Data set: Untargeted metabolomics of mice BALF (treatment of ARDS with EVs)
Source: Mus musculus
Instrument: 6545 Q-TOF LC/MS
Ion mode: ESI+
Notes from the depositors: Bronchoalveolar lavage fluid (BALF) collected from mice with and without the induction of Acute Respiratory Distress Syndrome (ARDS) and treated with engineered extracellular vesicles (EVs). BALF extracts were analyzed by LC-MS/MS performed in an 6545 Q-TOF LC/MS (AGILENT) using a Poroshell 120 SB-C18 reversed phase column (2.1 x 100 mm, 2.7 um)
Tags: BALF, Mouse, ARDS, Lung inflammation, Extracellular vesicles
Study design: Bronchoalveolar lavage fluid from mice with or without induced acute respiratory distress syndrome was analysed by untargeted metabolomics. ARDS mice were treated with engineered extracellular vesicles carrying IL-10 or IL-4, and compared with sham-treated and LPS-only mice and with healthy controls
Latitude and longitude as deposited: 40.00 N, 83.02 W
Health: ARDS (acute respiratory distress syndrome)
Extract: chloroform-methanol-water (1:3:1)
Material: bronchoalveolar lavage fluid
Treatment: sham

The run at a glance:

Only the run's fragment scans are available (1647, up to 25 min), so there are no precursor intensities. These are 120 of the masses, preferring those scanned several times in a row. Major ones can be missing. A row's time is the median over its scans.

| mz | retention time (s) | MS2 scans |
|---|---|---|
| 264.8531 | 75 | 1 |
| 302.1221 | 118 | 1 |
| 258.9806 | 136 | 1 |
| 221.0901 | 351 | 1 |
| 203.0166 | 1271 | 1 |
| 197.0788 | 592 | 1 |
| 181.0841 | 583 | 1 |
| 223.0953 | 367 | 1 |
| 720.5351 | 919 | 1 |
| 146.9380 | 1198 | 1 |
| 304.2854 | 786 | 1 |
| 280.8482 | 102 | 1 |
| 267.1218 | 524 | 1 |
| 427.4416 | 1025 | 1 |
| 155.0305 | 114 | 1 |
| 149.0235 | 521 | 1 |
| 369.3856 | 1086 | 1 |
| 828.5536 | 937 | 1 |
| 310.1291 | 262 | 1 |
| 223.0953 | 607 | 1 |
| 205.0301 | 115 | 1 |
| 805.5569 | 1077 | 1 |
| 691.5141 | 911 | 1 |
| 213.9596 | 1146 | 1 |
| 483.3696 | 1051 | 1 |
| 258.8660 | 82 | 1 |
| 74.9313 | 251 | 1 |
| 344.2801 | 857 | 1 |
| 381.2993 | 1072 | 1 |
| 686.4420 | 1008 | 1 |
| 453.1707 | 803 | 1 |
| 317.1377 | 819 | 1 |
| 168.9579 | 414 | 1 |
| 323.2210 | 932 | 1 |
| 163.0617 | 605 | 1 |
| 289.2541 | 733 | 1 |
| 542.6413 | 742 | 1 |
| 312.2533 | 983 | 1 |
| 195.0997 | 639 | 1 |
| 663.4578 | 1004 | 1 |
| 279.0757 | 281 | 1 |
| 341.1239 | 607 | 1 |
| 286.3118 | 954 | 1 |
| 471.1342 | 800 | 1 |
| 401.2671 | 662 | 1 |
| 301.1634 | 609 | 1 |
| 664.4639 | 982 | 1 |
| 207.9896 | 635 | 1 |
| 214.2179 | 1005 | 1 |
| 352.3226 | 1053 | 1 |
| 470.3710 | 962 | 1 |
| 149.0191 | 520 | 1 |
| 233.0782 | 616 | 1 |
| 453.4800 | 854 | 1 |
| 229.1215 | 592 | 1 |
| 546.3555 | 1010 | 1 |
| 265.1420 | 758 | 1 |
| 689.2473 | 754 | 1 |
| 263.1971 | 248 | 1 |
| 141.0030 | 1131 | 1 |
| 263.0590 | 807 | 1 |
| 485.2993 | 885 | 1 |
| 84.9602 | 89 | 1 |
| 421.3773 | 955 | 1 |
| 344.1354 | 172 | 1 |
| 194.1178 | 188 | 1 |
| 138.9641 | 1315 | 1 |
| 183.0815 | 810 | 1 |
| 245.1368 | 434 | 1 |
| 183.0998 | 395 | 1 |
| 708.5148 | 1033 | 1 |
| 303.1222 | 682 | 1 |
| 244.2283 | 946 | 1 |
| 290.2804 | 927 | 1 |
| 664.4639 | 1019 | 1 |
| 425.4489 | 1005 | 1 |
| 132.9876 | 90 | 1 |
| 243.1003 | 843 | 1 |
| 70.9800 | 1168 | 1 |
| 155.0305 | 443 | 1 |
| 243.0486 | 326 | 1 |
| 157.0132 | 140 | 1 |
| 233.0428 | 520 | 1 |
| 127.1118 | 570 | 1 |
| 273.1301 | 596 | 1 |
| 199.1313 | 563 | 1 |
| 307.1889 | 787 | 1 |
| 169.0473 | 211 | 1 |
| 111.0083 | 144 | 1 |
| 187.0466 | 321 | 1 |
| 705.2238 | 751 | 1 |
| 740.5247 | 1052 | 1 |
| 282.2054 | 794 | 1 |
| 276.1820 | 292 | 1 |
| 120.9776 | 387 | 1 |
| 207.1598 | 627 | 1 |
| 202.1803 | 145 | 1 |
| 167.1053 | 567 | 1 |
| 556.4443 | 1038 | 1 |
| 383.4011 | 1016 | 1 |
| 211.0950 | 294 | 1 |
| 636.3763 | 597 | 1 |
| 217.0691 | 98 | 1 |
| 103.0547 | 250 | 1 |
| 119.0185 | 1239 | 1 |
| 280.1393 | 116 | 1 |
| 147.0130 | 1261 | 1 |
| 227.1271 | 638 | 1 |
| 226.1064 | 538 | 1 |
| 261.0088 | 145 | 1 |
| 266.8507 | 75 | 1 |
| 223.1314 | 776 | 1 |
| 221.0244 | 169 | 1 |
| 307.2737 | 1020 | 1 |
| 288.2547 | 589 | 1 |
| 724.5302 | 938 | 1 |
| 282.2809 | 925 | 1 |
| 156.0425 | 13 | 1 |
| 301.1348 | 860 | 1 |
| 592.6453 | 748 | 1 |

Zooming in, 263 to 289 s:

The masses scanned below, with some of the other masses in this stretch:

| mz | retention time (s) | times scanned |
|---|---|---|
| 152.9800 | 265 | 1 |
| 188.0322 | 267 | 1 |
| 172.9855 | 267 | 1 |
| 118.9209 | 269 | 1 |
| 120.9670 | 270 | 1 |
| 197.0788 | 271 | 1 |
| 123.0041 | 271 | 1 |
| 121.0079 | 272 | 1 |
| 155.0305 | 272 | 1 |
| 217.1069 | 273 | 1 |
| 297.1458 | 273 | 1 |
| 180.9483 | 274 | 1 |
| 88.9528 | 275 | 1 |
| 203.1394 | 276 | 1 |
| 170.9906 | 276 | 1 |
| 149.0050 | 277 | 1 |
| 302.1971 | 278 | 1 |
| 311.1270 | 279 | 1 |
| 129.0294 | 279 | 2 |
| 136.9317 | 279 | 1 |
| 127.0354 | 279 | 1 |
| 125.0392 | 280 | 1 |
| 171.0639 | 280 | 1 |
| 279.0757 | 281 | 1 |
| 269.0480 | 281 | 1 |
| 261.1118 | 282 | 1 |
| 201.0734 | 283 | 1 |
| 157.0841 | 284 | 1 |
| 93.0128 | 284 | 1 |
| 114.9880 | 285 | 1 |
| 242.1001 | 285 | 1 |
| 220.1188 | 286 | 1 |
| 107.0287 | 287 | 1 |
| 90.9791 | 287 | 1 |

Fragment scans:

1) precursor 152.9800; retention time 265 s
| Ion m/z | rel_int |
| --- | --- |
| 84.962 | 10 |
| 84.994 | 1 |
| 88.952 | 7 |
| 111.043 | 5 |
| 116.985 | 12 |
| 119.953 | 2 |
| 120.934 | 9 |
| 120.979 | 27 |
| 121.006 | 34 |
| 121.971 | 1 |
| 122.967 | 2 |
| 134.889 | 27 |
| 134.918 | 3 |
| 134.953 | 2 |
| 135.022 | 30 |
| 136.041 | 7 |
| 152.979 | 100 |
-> Reads as inorganic or metal-containing ion.

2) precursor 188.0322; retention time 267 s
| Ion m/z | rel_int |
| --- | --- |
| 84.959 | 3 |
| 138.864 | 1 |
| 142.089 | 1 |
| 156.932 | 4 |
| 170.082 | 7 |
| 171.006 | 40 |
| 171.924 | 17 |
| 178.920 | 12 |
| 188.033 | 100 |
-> Mass differences fit NH3 to 171.006.

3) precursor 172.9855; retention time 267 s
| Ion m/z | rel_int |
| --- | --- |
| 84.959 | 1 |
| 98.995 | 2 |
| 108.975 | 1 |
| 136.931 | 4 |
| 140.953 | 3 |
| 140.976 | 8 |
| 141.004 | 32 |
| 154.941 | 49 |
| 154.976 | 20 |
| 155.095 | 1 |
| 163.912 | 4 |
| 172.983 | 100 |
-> Reads as inorganic or metal-containing ion.

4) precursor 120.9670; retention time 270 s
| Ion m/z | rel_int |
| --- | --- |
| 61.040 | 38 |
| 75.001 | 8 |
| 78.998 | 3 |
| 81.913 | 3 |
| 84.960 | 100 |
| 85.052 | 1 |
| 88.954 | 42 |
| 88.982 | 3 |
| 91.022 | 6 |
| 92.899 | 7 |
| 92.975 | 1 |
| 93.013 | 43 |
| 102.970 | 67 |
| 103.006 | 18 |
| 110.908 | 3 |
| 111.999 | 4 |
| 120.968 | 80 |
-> Reads as inorganic or metal-containing ion.

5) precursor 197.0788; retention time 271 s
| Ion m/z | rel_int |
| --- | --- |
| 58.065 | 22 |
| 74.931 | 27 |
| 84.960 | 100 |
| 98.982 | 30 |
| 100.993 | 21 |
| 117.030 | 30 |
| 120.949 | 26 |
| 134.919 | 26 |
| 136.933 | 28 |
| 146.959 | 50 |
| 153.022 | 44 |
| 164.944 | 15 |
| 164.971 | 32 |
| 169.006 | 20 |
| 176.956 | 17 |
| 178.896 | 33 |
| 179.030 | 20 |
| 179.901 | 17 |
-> Not annotated.

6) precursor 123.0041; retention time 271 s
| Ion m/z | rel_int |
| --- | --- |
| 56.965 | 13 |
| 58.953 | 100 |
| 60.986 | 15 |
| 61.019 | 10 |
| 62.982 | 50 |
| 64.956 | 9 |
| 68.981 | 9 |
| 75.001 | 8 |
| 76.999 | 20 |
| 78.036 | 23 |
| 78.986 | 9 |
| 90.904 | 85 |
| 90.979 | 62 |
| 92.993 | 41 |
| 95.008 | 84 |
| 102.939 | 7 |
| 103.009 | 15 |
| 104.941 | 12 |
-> Mass differences fit CO to 95.008, CH2O to 92.993, CH4O to 90.979, C2H4O2 to 62.982.

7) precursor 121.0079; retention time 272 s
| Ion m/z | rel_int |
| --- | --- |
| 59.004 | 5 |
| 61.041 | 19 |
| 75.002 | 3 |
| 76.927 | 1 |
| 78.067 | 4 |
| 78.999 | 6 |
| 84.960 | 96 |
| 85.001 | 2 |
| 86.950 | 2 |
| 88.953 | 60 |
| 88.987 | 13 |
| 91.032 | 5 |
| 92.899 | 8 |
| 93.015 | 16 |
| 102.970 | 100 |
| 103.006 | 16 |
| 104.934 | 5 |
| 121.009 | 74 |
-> Reads as inorganic or metal-containing ion.

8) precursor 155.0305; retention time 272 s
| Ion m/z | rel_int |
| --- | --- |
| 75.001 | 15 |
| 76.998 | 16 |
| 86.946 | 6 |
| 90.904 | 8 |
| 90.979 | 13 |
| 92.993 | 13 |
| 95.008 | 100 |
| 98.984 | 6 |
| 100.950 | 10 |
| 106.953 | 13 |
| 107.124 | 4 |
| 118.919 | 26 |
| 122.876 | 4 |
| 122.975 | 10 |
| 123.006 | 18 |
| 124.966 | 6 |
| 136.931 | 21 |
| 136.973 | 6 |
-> Reads as inorganic or metal-containing ion. This scan alone may not settle the call.

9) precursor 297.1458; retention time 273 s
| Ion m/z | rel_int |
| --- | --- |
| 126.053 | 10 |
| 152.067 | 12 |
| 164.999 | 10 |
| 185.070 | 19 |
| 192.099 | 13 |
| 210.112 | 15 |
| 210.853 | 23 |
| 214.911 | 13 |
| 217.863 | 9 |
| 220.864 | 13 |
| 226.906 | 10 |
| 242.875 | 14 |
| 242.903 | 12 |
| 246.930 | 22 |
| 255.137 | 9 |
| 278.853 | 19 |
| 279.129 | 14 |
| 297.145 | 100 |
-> Tentative composition C14H21N2O5+. This scan alone may not settle the call.

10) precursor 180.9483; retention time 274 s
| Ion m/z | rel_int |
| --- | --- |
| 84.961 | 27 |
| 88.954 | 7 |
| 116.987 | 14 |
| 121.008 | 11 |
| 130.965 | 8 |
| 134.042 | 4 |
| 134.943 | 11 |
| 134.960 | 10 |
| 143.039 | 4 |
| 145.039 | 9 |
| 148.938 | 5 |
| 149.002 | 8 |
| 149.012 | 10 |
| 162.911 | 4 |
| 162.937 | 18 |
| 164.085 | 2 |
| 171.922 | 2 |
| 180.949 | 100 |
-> Reads as inorganic or metal-containing ion.

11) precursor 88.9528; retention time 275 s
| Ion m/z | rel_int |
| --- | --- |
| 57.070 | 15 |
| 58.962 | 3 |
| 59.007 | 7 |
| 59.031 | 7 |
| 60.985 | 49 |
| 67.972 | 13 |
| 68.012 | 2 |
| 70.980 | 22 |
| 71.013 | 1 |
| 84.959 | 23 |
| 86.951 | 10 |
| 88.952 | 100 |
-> Reads as inorganic or metal-containing ion.

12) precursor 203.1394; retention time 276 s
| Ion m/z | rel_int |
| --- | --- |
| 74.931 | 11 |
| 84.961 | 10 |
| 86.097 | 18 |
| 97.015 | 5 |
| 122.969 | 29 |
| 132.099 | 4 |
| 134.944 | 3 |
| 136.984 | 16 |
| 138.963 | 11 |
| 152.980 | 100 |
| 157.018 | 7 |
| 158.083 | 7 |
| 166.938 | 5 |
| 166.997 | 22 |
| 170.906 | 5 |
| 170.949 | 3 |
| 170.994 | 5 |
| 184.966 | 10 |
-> Tentative composition C9H19N2O3+. The call may need more than this one scan. Some main peaks are unassigned, so the spectrum may be mixed.

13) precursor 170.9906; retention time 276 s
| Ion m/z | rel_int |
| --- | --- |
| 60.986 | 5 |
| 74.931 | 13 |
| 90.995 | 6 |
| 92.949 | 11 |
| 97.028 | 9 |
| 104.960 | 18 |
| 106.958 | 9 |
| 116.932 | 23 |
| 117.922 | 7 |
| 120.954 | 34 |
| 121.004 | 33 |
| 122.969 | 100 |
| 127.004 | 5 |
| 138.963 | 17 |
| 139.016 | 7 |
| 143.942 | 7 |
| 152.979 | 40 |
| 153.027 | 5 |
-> Reads as inorganic or metal-containing ion.

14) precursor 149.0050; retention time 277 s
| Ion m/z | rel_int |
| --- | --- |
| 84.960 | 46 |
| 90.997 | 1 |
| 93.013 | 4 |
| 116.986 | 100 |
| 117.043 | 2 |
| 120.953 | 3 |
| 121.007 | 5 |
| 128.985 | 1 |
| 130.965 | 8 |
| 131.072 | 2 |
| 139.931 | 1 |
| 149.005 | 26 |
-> Reads as inorganic or metal-containing ion.

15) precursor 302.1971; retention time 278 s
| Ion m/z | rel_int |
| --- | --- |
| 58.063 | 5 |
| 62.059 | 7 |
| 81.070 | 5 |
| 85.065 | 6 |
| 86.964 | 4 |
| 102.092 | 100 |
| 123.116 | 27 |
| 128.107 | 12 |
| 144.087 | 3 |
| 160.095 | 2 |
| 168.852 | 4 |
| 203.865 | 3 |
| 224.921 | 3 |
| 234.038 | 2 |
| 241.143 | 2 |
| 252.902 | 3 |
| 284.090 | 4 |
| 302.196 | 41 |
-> Tentatively CC1(C)CC(OC(=O)CCC(=O)O)CC(C)(C)N1CCO (C15H27NO5, [M+H]+).
Peak assignments: 81.070 C6H9+; 85.065 C5H9O+; 102.092 C5H12NO+; 123.116 C9H15+ (loss of C6H13NO5); 128.107 C7H14NO+ (loss of C8H14O4); 302.196 precursor
Structure candidates for C15H27NO5 [M+H]+, most likely first: CC1(C)CC(OC(=O)CCC(=O)O)CC(C)(C)N1CCO: 68%; something else: 32%

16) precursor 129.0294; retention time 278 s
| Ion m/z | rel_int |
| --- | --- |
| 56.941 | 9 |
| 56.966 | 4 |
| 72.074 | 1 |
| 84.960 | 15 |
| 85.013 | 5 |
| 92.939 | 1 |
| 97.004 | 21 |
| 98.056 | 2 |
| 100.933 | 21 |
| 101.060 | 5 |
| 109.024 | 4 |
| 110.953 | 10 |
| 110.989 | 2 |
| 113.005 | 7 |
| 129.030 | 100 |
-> Reads as inorganic or metal-containing ion.

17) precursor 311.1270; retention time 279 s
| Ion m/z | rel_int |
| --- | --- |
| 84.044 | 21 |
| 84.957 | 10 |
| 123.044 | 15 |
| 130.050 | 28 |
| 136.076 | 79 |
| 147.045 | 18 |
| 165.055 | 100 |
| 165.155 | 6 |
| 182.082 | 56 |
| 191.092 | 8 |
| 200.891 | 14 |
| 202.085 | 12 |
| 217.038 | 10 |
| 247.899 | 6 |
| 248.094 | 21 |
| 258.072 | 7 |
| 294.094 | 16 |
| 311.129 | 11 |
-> [M+H]+ of C14H18N2O6, probably Glutamyltyrosine, NC(CCC(=O)NC(Cc1ccc(O)cc1)C(=O)O)C(=O)O. Class: Carboxylic acids and derivatives.
Peak assignments: 84.044 C4H6NO+; 123.044 C7H7O2+ (loss of C7H12N2O4); 130.050 C5H8NO3+ (loss of C9H11NO3); 136.076 C8H10NO+ tyrosine immonium; 147.045 C9H7O2+ (loss of C5H12N2O4); 165.055 C9H9O3+ (loss of C5H10N2O3); 182.082 C9H12NO3+ (loss of C5H7NO3); 191.092 C8H15O5+ (loss of C6H4N2O); 248.094 C13H14NO4+ (loss of CH5NO2)
Structure candidates for C14H18N2O6 [M+H]+, most likely first: Glutamyltyrosine, NC(CCC(=O)NC(Cc1ccc(O)cc1)C(=O)O)C(=O)O: 86%; something else: 14%

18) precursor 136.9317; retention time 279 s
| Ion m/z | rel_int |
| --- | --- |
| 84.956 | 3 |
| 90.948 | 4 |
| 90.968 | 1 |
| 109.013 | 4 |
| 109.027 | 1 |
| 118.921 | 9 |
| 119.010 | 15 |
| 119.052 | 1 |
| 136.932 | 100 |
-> Reads as inorganic or metal-containing ion.

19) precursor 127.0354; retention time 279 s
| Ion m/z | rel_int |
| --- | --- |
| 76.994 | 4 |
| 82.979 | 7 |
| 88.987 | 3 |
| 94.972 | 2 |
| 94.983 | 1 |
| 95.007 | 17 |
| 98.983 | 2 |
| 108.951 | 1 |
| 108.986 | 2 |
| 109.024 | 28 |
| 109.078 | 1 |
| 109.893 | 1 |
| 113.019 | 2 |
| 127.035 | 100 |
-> Reads as magnesium adduct ion (MgC3H7N2O2+). This scan alone may not settle the call.

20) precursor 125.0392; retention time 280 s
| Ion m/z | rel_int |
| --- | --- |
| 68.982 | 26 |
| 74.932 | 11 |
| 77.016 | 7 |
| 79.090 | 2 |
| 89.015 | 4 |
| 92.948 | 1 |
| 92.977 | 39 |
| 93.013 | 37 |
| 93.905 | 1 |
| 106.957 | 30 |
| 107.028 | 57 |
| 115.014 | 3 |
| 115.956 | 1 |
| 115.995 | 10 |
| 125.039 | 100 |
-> Reads as aluminium adduct ion (AlC2H10O4+).

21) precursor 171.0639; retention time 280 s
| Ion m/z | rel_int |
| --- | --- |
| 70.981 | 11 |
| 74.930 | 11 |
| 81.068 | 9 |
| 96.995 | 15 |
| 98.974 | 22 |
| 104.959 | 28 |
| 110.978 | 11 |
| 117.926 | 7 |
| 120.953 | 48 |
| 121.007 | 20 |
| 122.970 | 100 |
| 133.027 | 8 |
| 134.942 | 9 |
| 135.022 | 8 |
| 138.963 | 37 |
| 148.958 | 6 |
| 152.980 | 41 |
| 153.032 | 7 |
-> Reads as inorganic or metal-containing ion.

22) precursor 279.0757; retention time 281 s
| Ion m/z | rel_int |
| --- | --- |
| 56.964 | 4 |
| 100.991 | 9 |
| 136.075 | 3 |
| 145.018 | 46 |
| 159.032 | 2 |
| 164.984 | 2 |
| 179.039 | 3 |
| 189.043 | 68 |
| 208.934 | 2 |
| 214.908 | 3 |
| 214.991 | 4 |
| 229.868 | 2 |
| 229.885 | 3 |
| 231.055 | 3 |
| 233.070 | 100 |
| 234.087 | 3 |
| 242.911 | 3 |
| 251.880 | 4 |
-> Reads as metal adduct ion.

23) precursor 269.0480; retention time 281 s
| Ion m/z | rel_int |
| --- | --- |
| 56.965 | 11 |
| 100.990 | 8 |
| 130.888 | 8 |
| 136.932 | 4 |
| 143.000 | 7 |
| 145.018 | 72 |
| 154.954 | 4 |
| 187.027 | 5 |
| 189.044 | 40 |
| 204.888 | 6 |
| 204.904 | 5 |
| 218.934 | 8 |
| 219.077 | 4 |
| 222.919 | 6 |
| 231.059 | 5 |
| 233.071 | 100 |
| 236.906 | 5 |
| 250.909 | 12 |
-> Reads as metal adduct ion.

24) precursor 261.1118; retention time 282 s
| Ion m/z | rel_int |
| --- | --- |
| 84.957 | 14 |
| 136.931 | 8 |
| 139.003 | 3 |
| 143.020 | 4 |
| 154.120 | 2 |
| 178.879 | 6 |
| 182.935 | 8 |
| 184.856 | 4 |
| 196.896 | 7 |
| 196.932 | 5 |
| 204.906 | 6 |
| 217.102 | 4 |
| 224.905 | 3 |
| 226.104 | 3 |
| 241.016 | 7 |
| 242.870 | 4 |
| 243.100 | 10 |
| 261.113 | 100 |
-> Tentative composition C15H17O4+. This scan alone may not settle the call.

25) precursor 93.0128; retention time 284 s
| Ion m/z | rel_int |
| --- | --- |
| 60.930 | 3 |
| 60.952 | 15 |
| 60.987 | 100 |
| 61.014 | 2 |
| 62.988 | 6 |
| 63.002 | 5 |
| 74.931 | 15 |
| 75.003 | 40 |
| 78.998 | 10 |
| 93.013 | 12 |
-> Mass differences fit H2O to 75.003, CH4O to 60.987.

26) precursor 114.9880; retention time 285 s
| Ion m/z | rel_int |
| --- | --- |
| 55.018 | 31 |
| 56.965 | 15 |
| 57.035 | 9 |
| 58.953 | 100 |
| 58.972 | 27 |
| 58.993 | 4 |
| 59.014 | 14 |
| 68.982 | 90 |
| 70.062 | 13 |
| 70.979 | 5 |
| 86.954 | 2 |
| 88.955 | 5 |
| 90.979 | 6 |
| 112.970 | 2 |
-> Reads as inorganic or metal-containing ion.

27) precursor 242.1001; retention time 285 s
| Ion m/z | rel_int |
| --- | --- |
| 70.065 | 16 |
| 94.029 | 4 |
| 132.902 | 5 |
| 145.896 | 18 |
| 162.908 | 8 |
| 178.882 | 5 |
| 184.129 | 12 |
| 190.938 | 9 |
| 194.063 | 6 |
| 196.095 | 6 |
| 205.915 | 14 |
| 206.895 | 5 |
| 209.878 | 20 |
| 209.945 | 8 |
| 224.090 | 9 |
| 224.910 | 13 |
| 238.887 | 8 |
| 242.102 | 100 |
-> Tentative composition C9H17NNaO5+. This scan alone may not settle the call.

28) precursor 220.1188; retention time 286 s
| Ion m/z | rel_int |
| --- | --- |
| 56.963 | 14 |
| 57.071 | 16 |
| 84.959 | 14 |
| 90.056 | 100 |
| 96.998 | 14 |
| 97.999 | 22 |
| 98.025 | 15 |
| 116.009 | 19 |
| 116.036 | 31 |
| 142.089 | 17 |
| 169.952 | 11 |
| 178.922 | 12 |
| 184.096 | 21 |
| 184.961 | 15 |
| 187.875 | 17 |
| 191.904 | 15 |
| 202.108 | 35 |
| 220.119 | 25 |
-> Tentatively pantothenic acid, CC(C)(CO)C(O)C(=O)NCCC(=O)O (C9H17NO5, [M+H]+).

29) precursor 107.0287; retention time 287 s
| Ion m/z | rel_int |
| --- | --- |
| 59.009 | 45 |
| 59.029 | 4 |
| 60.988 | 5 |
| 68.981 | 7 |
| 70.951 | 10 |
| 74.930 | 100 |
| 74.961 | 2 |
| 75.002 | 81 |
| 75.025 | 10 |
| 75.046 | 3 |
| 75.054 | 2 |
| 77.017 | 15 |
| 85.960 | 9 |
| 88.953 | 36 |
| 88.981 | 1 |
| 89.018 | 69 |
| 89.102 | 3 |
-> Mass differences fit H2O to 89.018, CH2O to 77.017, CH4O to 75.002.

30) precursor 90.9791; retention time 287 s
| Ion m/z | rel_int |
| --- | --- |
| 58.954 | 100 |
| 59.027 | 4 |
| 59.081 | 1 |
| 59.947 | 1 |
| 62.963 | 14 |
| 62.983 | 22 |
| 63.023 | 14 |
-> Reads as salt cluster ion.

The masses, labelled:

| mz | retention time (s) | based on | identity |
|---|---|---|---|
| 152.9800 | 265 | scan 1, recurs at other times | probably an inorganic or metal-containing ion (perhaps background, or a peak's tail) |
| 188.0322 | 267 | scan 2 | not assigned |
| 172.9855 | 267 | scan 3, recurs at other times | probably an inorganic or metal-containing ion (perhaps background, or a peak's tail) |
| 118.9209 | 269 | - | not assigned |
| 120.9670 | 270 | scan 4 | probably an inorganic or metal-containing ion |
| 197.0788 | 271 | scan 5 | not assigned |
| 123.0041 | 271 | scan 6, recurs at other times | not assigned (perhaps background, or a peak's tail) |
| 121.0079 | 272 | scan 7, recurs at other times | probably an inorganic or metal-containing ion (perhaps background, or a peak's tail) |
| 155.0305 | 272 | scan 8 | probably an inorganic or metal-containing ion |
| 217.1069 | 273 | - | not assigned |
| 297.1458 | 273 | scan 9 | tentatively C14H21N2O5+ |
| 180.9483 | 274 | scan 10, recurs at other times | probably an inorganic or metal-containing ion (perhaps background, or a peak's tail) |
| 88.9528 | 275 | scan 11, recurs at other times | probably an inorganic or metal-containing ion (perhaps background, or a peak's tail) |
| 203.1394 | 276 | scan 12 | tentatively C9H19N2O3+ (the spectrum may be mixed) |
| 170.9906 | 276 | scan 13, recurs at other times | probably an inorganic or metal-containing ion (perhaps background, or a peak's tail) |
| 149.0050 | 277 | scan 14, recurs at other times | probably an inorganic or metal-containing ion (perhaps background, or a peak's tail) |
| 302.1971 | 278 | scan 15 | tentatively CC1(C)CC(OC(=O)CCC(=O)O)CC(C)(C)N1CCO, C15H27NO5 [M+H]+, usually a lab contaminant |
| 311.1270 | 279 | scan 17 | likely Glutamyltyrosine, C14H18N2O6 [M+H]+ |
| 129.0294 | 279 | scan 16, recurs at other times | probably an inorganic or metal-containing ion (perhaps background, or a peak's tail) |
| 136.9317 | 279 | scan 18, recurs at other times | probably an inorganic or metal-containing ion (perhaps background, or a peak's tail) |
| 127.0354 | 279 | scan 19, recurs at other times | probably a magnesium adduct ion (perhaps background, or a peak's tail) |
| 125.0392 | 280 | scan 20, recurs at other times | probably an aluminium adduct ion (perhaps background, or a peak's tail) |
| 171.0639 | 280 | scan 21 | probably an inorganic or metal-containing ion |
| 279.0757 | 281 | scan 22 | probably a metal adduct ion |
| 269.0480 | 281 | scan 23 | probably a metal adduct ion |
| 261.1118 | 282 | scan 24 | tentatively C15H17O4+ |
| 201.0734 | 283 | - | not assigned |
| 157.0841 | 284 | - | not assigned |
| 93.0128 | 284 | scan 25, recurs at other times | not assigned (perhaps background, or a peak's tail) |
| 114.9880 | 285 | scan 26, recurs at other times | probably an inorganic or metal-containing ion (perhaps background, or a peak's tail) |
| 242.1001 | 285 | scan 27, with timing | probably [M+Na]+ of the molecule that gives 220.1188 (tentatively pantothenic acid) |
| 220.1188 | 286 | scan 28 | tentatively pantothenic acid, C9H17NO5 [M+H]+ |
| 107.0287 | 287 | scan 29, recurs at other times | not assigned (perhaps background, or a peak's tail) |
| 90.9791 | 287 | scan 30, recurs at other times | probably a salt cluster ion (perhaps background, or a peak's tail) |

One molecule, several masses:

- At 286 s, 2 masses probably come from one molecule, tentatively pantothenic acid (C9H17NO5): 220.1188 [M+H]+ and 242.1001 [M+Na]+.